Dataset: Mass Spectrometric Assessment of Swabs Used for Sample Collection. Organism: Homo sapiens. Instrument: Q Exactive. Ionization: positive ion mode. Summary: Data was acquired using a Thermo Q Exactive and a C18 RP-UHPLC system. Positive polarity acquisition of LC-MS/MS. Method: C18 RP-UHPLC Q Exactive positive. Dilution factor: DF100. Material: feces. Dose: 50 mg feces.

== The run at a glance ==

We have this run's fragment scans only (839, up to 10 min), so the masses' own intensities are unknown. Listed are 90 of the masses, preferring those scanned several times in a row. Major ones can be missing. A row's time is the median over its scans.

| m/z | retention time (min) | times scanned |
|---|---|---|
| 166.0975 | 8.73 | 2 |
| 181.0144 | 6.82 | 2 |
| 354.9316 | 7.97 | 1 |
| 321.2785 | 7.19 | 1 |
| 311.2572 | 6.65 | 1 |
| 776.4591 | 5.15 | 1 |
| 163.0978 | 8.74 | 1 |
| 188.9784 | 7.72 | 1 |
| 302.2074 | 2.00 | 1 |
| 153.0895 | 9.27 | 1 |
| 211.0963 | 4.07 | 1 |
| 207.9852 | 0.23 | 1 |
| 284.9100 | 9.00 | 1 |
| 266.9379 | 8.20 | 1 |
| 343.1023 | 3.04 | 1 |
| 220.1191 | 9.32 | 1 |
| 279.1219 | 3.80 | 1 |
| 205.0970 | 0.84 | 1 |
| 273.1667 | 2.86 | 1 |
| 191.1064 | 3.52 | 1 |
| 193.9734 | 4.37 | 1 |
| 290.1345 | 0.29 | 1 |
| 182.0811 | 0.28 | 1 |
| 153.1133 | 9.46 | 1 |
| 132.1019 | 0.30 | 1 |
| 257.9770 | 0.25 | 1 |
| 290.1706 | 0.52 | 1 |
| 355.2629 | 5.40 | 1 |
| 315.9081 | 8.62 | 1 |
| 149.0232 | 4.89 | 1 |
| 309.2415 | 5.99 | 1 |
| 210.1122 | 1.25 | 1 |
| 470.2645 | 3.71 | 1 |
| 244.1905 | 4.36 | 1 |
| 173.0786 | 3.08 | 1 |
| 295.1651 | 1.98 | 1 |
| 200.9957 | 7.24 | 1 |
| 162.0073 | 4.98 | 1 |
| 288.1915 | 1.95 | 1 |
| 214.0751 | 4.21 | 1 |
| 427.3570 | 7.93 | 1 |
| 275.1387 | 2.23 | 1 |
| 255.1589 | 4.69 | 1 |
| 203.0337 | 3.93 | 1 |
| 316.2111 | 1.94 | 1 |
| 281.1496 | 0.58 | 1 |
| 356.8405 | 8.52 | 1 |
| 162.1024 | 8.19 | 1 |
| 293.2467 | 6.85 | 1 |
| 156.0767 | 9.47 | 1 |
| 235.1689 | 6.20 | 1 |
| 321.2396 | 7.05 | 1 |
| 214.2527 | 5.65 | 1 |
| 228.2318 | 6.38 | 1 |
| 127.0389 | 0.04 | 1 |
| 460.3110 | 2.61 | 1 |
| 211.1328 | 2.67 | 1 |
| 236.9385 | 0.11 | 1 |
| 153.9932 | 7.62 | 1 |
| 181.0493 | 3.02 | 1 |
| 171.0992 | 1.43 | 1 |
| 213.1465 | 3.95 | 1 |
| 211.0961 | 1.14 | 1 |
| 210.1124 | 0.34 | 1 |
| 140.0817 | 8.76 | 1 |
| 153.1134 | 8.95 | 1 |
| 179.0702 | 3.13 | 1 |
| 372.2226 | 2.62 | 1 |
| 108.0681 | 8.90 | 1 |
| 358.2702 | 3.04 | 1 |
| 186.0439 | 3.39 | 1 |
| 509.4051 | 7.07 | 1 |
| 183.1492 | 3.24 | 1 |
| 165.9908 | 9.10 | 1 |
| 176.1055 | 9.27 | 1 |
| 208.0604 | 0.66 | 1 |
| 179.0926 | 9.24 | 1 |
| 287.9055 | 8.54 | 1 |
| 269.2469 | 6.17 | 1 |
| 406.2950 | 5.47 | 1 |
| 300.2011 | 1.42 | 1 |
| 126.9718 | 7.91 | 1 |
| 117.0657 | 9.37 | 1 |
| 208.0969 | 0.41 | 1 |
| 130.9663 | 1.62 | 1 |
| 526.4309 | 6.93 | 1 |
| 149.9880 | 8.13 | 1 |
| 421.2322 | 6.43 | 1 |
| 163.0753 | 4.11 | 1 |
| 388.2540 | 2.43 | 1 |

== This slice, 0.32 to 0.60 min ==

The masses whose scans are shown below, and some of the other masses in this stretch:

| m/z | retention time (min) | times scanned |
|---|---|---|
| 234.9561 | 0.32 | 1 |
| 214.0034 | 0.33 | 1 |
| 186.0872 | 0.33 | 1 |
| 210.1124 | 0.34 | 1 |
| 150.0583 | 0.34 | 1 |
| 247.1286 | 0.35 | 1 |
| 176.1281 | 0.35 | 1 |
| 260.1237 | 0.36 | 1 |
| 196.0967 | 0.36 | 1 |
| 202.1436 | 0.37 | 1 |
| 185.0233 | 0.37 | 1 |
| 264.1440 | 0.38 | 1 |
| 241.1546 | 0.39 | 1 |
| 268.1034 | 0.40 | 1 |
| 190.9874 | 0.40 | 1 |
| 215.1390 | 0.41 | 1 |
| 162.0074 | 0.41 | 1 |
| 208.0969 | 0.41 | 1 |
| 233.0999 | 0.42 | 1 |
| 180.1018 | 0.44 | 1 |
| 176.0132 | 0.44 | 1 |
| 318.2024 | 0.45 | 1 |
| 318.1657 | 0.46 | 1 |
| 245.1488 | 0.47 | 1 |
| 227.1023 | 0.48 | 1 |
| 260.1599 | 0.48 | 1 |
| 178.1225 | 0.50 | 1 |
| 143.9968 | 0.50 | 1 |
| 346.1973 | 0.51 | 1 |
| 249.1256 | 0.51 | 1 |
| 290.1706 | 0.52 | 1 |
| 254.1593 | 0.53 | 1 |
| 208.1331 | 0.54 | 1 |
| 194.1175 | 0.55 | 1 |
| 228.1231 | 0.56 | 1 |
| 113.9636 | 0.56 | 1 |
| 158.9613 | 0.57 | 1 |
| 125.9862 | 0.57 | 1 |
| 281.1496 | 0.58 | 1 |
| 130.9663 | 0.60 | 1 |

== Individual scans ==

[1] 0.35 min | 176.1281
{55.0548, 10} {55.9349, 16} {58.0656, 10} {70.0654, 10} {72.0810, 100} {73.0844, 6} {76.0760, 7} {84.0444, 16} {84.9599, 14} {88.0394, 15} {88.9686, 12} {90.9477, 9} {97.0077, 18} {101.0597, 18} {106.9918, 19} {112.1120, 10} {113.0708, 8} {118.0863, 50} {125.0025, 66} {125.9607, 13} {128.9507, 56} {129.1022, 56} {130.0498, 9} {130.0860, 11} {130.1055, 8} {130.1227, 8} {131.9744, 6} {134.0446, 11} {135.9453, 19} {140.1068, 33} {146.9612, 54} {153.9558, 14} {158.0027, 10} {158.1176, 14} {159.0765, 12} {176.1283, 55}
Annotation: C8H18NO3+; most likely C8H17NO3 as [M+H]+. No structure assigned. Some main peaks are unassigned, so the spectrum may be mixed.

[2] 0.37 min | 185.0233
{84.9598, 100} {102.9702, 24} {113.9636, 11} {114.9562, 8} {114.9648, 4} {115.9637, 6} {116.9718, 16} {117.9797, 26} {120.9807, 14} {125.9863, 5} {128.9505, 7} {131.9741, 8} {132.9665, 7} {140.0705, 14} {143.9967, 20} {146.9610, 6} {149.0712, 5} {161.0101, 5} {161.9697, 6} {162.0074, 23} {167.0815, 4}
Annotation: Reads as inorganic or metal-containing ion.

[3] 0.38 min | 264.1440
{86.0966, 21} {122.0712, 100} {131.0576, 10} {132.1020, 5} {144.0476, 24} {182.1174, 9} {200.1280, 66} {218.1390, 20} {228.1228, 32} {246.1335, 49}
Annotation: Tentative composition C11H22NO6+.
Peak formulas, by exact mass: m/z 246.1335 C11H20NO5+; m/z 228.1228 C11H18NO4+; m/z 218.1390 C10H20NO4+; m/z 200.1280 C10H18NO3+; m/z 182.1174 C10H16NO2+; m/z 132.1020 C6H14NO2+; m/z 86.0966 C5H12N+

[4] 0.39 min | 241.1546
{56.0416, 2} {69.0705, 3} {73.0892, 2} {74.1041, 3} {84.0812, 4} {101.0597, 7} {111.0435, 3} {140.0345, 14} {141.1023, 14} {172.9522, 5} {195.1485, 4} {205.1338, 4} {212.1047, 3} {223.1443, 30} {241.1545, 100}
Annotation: C12H21N2O3+; most likely C12H20N2O3 as [M+H]+. No structure assigned.
Peak formulas, by exact mass: m/z 241.1545 C12H21N2O3+ precursor; m/z 223.1443 C12H19N2O2+; m/z 205.1338 C12H17N2O+; m/z 195.1485 C11H19N2O+; m/z 141.1023 C7H13N2O+; m/z 140.0345 C6H6NO3+; m/z 111.0435 C6H7O2+; m/z 101.0597 C5H9O2+; m/z 84.0812 C5H10N+; m/z 69.0705 C5H9+

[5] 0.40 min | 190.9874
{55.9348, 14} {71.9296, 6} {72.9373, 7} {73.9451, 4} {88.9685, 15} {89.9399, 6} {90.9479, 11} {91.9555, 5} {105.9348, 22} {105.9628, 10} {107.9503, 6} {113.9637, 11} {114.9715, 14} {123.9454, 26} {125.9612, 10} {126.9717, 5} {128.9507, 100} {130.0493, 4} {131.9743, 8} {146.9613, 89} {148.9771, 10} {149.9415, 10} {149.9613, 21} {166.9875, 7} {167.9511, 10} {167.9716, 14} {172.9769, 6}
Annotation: Reads as inorganic or metal-containing ion.

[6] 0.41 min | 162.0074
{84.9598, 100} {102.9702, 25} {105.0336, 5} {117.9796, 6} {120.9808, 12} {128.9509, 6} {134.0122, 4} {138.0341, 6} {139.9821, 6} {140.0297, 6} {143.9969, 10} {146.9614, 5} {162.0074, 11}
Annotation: Reads as inorganic or metal-containing ion.

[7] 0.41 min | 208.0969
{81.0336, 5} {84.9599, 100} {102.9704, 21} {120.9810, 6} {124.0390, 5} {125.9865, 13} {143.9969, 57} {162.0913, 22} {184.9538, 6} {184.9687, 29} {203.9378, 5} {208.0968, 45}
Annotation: The ion is C11H14NO3+. A better scan would help confirm this. Some main peaks are unassigned, so the spectrum may be mixed.

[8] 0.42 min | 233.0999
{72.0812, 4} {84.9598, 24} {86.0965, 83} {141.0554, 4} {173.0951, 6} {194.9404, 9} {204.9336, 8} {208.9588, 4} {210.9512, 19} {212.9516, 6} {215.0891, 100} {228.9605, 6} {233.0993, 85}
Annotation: Neutral losses: H2O to 215.0891. Small ions: 86.0965 C5H12N+. Often a marker: 86.0965 (leucine or isoleucine immonium); isomers are possible.

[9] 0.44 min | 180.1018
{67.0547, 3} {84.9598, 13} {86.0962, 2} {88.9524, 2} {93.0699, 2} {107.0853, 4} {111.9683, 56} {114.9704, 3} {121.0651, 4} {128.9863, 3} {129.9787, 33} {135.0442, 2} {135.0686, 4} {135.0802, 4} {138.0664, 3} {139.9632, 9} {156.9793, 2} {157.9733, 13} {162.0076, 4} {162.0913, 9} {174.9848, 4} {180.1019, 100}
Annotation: The ion is C10H14NO2+. A better scan would help confirm this. Some main peaks are unassigned, so the spectrum may be mixed.

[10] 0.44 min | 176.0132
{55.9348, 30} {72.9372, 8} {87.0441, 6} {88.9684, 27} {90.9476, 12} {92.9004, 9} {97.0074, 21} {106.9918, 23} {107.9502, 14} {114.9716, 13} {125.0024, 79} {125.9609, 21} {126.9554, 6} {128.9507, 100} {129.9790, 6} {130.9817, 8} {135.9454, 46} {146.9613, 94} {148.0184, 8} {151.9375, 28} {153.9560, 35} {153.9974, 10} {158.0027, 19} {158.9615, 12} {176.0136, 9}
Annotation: Reads as inorganic or metal-containing ion. A better scan would help confirm this.

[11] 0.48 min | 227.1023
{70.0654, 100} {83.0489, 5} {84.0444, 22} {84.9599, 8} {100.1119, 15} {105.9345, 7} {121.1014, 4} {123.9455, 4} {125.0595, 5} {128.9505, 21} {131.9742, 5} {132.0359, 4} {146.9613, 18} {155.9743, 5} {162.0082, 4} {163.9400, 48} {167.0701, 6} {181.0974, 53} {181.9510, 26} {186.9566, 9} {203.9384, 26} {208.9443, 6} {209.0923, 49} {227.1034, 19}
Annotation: [M+H]+ of C10H14N2O4; a weak lead is Cyclo(Pro-Glu), O=C(O)CCC1NC(=O)C2CCCN2C1=O or something close to it. Class: Carboxylic acids and derivatives.
Peak formulas, by exact mass: m/z 227.1034 C10H15N2O4+ precursor; m/z 209.0923 C10H13N2O3+; m/z 181.0974 C9H13N2O2+; m/z 167.0701 C9H11O3+; m/z 125.0595 C7H9O2+; m/z 121.1014 C9H13+; m/z 84.0444 C4H6NO+; m/z 83.0489 C5H7O+; m/z 70.0654 C4H8N+

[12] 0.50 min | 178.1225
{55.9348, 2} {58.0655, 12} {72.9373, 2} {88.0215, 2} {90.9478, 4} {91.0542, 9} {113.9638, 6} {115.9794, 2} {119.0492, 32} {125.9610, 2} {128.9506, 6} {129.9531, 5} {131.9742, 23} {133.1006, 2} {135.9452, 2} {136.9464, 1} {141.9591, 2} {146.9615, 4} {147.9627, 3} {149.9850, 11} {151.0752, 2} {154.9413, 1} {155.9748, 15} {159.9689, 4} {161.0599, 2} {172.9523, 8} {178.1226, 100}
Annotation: The ion is C11H16NO+.

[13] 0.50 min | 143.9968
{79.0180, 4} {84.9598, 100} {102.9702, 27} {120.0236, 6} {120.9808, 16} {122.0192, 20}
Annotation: Reads as inorganic or metal-containing ion.

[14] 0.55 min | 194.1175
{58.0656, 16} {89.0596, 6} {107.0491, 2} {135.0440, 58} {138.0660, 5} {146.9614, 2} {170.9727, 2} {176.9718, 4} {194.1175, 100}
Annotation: [M]+ of C11H16NO2; a weak lead is (4-carboxyphenyl)methyl-trimethylazanium, C[N+](C)(C)Cc1ccc(C(=O)O)cc1 or something close to it.
Peak formulas, by exact mass: m/z 194.1175 C11H16NO2+ precursor; m/z 135.0440 C8H7O2+; m/z 107.0491 C7H7O+; m/z 58.0656 C3H8N+
Chance of each structure for C11H16NO2 [M]+: 0.34 (4-carboxyphenyl)methyl-trimethylazanium, C[N+](C)(C)Cc1ccc(C(=O)O)cc1; 0.06 (3-carboxyphenyl)methyl-trimethylazanium, C[N+](C)(C)Cc1cccc(C(=O)O)c1; 0.60 something else

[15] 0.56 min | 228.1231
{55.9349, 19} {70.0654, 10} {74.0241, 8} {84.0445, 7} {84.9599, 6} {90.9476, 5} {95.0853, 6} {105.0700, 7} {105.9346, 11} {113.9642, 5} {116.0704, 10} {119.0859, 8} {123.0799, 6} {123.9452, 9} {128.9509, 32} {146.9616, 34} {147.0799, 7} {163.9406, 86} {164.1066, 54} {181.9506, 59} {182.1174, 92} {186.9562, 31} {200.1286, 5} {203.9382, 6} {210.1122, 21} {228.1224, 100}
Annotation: The ion is C11H18NO4+. A better scan would help confirm this.

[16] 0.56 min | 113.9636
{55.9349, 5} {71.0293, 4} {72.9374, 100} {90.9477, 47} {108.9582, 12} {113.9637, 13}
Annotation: Probably not a sample metabolite as such: iron adduct ion, FeC2H4NO+.

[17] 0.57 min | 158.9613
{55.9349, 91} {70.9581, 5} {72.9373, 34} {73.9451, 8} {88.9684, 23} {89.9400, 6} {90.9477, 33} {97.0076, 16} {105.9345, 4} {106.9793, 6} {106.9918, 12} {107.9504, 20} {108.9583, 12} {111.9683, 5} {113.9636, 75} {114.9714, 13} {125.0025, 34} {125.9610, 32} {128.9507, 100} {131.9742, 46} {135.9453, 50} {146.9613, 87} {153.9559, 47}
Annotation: Reads as salt cluster ion.

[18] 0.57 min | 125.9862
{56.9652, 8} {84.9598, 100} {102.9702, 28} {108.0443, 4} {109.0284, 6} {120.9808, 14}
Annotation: Probably not a sample metabolite as such: calcium adduct ion, CaC3H4NO2+.

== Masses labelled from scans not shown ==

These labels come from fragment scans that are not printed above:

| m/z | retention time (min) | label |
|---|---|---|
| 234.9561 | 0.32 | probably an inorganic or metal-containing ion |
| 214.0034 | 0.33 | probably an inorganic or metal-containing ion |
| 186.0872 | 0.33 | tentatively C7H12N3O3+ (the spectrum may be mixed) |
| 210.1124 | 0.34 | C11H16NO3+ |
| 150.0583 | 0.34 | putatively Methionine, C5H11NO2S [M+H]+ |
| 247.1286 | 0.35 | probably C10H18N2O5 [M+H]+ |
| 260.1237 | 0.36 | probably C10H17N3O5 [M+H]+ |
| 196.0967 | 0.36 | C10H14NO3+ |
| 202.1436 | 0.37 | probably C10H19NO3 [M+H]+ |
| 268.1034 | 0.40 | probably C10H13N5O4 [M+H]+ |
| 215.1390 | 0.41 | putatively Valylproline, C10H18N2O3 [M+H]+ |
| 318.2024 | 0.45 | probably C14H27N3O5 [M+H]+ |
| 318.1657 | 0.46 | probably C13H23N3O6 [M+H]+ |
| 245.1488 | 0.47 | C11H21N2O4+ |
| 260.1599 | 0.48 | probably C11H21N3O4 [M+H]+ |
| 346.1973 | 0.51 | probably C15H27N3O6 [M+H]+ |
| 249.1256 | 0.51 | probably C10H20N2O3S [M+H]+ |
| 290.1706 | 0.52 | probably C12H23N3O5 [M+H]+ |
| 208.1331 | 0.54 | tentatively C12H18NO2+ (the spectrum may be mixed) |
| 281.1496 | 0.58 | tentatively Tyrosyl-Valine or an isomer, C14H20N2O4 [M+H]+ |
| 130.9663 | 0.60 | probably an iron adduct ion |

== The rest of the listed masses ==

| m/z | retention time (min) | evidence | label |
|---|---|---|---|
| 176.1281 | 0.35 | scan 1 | probably C8H17NO3 [M+H]+ (the spectrum may be mixed) |
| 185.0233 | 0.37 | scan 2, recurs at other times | probably an inorganic or metal-containing ion (perhaps background, or a peak's tail) |
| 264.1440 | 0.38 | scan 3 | tentatively C11H22NO6+ |
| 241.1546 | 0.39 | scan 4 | probably C12H20N2O3 [M+H]+ |
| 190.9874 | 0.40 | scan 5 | probably an inorganic or metal-containing ion |
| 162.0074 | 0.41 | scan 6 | probably an inorganic or metal-containing ion |
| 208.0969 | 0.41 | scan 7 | probably C11H14NO3+ (the spectrum may be mixed) |
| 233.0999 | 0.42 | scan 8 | not assigned |
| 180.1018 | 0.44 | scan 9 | probably C10H14NO2+ (the spectrum may be mixed) |
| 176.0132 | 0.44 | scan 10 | probably an inorganic or metal-containing ion |
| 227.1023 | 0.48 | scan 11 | tentatively Cyclo(Pro-Glu) or an isomer, C10H14N2O4 [M+H]+ |
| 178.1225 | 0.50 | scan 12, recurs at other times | probably C11H16NO+ (perhaps background, or a peak's tail) |
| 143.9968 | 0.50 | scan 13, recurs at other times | probably an inorganic or metal-containing ion (perhaps background, or a peak's tail) |
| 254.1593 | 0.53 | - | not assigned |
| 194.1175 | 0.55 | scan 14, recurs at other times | tentatively (4-carboxyphenyl)methyl-trimethylazanium or an isomer, C11H16NO2 [M]+, usually a lab contaminant (perhaps background, or a peak's tail) |
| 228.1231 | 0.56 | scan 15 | probably C11H18NO4+ |
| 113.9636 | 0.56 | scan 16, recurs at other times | probably an iron adduct ion (perhaps background, or a peak's tail) |
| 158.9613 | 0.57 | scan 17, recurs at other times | probably a salt cluster ion (perhaps background, or a peak's tail) |
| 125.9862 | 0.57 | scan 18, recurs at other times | probably a calcium adduct ion (perhaps background, or a peak's tail) |